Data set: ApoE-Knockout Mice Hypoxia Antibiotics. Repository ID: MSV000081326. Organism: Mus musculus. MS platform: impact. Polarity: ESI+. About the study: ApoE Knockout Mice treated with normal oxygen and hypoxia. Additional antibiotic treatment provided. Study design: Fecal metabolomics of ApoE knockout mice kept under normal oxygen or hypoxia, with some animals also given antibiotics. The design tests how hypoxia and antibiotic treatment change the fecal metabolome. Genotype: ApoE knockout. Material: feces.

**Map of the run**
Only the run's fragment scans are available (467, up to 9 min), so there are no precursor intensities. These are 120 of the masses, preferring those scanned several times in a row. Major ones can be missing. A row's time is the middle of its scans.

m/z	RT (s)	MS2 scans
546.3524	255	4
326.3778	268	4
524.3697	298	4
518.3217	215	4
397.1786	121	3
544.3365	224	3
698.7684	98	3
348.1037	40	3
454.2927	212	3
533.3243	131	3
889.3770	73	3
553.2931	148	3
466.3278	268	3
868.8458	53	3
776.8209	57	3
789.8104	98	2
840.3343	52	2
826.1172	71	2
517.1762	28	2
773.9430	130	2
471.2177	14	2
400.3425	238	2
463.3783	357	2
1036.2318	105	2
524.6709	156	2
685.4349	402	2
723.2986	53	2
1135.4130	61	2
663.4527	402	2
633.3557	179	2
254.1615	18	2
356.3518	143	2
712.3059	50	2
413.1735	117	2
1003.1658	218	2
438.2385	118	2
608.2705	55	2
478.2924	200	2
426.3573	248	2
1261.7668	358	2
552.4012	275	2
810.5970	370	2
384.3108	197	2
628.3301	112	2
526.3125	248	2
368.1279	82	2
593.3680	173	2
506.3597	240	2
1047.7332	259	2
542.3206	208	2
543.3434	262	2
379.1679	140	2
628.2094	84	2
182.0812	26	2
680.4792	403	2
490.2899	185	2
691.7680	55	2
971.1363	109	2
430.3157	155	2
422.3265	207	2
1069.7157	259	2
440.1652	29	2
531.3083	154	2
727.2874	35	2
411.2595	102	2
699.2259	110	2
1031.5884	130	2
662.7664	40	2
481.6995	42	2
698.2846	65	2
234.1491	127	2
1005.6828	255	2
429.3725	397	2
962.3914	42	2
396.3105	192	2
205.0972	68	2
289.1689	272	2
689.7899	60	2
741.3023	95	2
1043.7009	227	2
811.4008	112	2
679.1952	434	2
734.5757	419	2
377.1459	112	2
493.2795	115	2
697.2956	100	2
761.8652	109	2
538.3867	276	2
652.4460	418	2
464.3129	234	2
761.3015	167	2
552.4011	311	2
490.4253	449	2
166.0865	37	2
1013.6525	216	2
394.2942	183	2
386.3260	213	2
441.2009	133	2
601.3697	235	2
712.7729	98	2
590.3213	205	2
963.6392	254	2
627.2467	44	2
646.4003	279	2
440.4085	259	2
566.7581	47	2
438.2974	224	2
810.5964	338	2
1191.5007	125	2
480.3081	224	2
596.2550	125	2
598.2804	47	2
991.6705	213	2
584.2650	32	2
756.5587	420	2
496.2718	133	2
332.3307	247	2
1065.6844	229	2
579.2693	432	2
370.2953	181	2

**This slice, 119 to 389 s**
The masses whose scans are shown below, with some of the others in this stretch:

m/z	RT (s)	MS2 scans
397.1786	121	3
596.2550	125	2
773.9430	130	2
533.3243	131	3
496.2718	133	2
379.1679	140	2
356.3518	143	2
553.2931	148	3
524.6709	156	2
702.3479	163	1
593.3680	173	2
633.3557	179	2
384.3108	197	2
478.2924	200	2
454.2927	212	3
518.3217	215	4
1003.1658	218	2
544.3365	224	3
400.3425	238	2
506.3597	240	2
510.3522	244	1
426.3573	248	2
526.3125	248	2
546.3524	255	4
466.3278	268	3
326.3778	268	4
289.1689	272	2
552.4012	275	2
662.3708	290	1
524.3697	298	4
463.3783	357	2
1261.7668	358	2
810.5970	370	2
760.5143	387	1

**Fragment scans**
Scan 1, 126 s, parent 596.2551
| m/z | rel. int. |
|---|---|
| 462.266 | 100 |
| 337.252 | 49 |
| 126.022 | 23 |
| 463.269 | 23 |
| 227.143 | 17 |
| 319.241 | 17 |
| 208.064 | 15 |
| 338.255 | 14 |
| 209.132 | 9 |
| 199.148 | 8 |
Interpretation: [M+H]+ of C26H45NO10S2; a weak lead is 3-Sulfocholyltaurine, CC(CCC(=O)NCCS(=O)(=O)O)C1CCC2C3C(O)CC4CC(OS(=O)(=O)O)CCC4(C)C3CC(O)C12C or something close to it. Class: Steroids and steroid derivatives.
Assigned peaks: 337.252: C24H33O+; 319.241: C24H31+; 227.143: C16H19O+; 209.132: C16H17+; 208.064: C7H14NO4S+; 199.148: C15H19+; 126.022: C2H8NO3S+
Possible structures for C26H45NO10S2 [M+H]+ (probability): 3-Sulfocholyltaurine, CC(CCC(=O)NCCS(=O)(=O)O)C1CCC2C3C(O)CC4CC(OS(=O)(=O)O)CCC4(C)C3CC(O)C12C 0.40; CC(CCC(=O)NCCS(=O)(=O)O)C1CCC2C3C(OS(=O)(=O)O)CC4CC(O)CCC4(C)C3CC(O)C12C 0.13; CC(CCC(=O)NCCS(=O)(=O)O)C1CCC2C3C(OS(=O)(=O)O)C(O)C4CC(O)CCC4(C)C3CCC12C 0.06; not listed 0.41

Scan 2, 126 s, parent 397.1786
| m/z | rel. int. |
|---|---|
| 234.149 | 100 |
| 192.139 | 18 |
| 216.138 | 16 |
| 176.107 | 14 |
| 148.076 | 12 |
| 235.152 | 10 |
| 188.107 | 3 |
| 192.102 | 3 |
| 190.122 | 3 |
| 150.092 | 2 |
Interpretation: Tentative composition C19H29N2O5S+.
Assigned peaks: 234.149: C14H20NO2+; 216.138: C14H18NO+; 192.139: C12H18NO+; 176.107: C11H14NO+; 148.076: C9H10NO+

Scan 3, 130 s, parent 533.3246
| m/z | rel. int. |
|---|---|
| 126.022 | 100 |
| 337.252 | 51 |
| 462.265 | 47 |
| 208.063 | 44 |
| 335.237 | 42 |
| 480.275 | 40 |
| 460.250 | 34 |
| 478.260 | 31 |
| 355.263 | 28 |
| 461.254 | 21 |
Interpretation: C26H49N2O7S+; most likely C26H45NO7S as [M+NH4]+. No structure assigned. Class: Steroids and steroid derivatives.
Assigned peaks: 480.275: C26H42NO5S+ (loss of 2 H2O + NH3); 462.265: C26H40NO4S+; 461.254: C23H41O7S+ (loss of C3H8N2); 208.063: C7H14NO4S+; 126.022: C2H8NO3S+

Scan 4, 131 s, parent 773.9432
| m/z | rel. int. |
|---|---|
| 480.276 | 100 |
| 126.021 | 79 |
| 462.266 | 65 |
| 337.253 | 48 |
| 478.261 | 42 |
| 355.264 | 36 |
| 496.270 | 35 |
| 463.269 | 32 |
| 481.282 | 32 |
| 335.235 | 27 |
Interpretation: No confident match or formula.

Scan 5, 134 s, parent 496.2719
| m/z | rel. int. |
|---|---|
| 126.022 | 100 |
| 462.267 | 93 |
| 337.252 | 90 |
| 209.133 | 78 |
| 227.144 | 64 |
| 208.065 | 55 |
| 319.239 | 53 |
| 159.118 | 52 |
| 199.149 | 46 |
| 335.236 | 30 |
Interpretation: C26H42NO6S+; most likely C26H43NO7S as [M+H-H2O]+. No structure assigned. Class: Steroids and steroid derivatives.
Assigned peaks: 337.252: C24H33O+; 335.236: C24H31O+; 319.239: C24H31+; 227.144: C16H19O+; 209.133: C16H17+; 208.065: C7H14NO4S+; 199.149: C15H19+; 159.118: C12H15+; 126.022: C2H8NO3S+
Possible structures (probability): CC(CCC(=O)NCCS(=O)(=O)O)C1CCC2C3=CCC4CC(O)CCC4(C)C3=CC(O)C21C as [M+H]+ (in silico) 0.10; CC(CCC(=O)NCCS(=O)(=O)O)C1CCC2C3C(O)CC4CC(=O)CCC4(C)C3CC(O)C12C as [M+H-H2O]+ 0.09; not listed 0.81

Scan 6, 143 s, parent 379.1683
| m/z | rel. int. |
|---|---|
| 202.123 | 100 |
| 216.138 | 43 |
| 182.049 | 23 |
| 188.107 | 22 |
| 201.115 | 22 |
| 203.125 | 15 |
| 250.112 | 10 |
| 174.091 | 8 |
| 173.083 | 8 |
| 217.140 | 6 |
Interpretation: Tentative composition C19H27N2O4S+. A better scan would help confirm this.
Assigned peaks: 250.112: C10H20NO4S+; 216.138: C14H18NO+; 202.123: C13H16NO+; 188.107: C12H14NO+; 182.049: C5H12NO4S+; 174.091: C11H12NO+

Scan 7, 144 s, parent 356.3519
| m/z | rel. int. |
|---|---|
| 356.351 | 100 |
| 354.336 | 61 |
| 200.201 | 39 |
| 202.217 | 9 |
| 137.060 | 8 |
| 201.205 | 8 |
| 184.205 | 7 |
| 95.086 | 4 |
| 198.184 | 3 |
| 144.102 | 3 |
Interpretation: Ion formula C22H46NO2+; adduct and structure open.

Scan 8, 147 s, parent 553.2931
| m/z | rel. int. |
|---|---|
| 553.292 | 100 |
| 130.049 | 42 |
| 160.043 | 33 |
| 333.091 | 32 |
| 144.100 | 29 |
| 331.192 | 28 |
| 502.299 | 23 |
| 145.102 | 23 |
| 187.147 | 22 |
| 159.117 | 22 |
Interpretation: Low-mass fragments fit 159.117 C12H15+, 145.102 C11H13+, 130.049 C5H8NO3+.

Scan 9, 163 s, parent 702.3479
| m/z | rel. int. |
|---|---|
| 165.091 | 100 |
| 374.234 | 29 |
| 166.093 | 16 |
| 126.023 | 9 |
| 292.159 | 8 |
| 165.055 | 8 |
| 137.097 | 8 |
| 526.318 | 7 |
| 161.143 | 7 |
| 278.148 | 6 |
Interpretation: Low-mass fragments fit 137.097 C9H13O+.

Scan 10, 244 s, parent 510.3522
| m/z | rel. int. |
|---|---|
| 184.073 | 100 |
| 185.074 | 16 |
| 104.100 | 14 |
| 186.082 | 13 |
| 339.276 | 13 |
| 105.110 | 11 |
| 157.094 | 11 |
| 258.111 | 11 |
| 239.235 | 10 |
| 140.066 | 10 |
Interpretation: A weak lead: LPC 17:0 or its isomer PC O-17:0, C25H52NO7P, [M+H]+. A better scan would help confirm this.
Assigned peaks: 239.235: C16H31O+; 184.073: C5H15NO4P+

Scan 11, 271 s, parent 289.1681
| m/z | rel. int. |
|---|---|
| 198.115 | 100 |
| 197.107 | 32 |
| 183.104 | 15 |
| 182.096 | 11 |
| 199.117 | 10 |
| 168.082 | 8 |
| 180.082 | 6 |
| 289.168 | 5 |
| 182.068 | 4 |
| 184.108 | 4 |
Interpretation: [M+H]+ of C20H20N2; best candidate, uncertain: DTPD, Cc1ccccc1Nc1ccc(Nc2ccccc2C)cc1. Class: Benzene and substituted derivatives.
Assigned peaks: 289.168: C20H21N2+ (precursor); 197.107: C13H13N2+ (loss of C7H8); 182.096: C13H12N+; 168.082: C12H10N+
Possible structures for C20H20N2 [M+H]+ (probability): DTPD, Cc1ccccc1Nc1ccc(Nc2ccccc2C)cc1 0.66; 1-N,4-N-bis(4-methylphenyl)benzene-1,4-diamine, Cc1ccc(Nc2ccc(Nc3ccc(C)cc3)cc2)cc1 0.08; 1-N,4-N-bis(3-methylphenyl)benzene-1,4-diamine, Cc1cccc(Nc2ccc(Nc3cccc(C)c3)cc2)c1 0.03; not listed 0.23

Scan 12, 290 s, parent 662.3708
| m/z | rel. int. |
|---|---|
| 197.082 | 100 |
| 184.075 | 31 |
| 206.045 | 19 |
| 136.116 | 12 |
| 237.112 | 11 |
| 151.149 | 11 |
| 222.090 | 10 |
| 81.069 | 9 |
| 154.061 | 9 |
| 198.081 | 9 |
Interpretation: Low-mass fragments fit 151.149 C11H19+.

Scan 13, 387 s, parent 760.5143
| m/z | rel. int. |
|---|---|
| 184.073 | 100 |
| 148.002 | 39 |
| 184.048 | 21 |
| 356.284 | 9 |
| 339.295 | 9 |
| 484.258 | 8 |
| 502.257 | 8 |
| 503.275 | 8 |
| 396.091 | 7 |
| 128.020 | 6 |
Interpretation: Probably PS 34:2, C40H74NO10P, as [M+H]+.
Assigned peaks: 503.275: C25H44O8P+; 502.257: C24H41NO8P+; 184.073: C5H15NO4P+; 128.020: CH6NO6+

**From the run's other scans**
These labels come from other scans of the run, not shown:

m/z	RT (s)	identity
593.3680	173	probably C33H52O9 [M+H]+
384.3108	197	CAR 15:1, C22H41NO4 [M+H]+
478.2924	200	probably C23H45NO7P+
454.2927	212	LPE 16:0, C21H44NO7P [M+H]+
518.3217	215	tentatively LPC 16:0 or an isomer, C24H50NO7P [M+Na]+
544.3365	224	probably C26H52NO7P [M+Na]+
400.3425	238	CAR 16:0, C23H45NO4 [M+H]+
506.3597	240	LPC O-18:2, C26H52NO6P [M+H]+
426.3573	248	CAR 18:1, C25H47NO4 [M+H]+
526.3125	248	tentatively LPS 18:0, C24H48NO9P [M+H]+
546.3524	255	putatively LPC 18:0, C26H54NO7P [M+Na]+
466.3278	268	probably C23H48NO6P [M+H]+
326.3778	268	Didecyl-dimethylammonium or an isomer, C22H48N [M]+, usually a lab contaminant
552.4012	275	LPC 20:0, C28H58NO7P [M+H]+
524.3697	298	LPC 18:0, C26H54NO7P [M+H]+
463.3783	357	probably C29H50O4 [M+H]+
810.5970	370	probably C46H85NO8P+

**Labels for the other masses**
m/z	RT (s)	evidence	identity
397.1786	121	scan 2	tentatively C19H29N2O5S+
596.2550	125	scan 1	tentatively 3-Sulfocholyltaurine or an isomer, C26H45NO10S2 [M+H]+
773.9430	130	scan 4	unknown
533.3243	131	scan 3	probably C26H45NO7S [M+NH4]+
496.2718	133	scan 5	probably C26H43NO7S [M+H-H2O]+
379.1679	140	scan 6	tentatively C19H27N2O4S+
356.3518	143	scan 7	probably C22H46NO2+
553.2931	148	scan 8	unknown
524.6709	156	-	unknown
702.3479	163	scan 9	unknown
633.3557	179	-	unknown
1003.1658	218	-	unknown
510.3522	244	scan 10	tentatively LPC 17:0 or its isomer PC O-17:0, C25H52NO7P [M+H]+
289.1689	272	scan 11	tentatively DTPD, C20H20N2 [M+H]+, usually a lab contaminant
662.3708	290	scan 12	unknown
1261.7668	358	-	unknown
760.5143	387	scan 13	likely PS 34:2, C40H74NO10P [M+H]+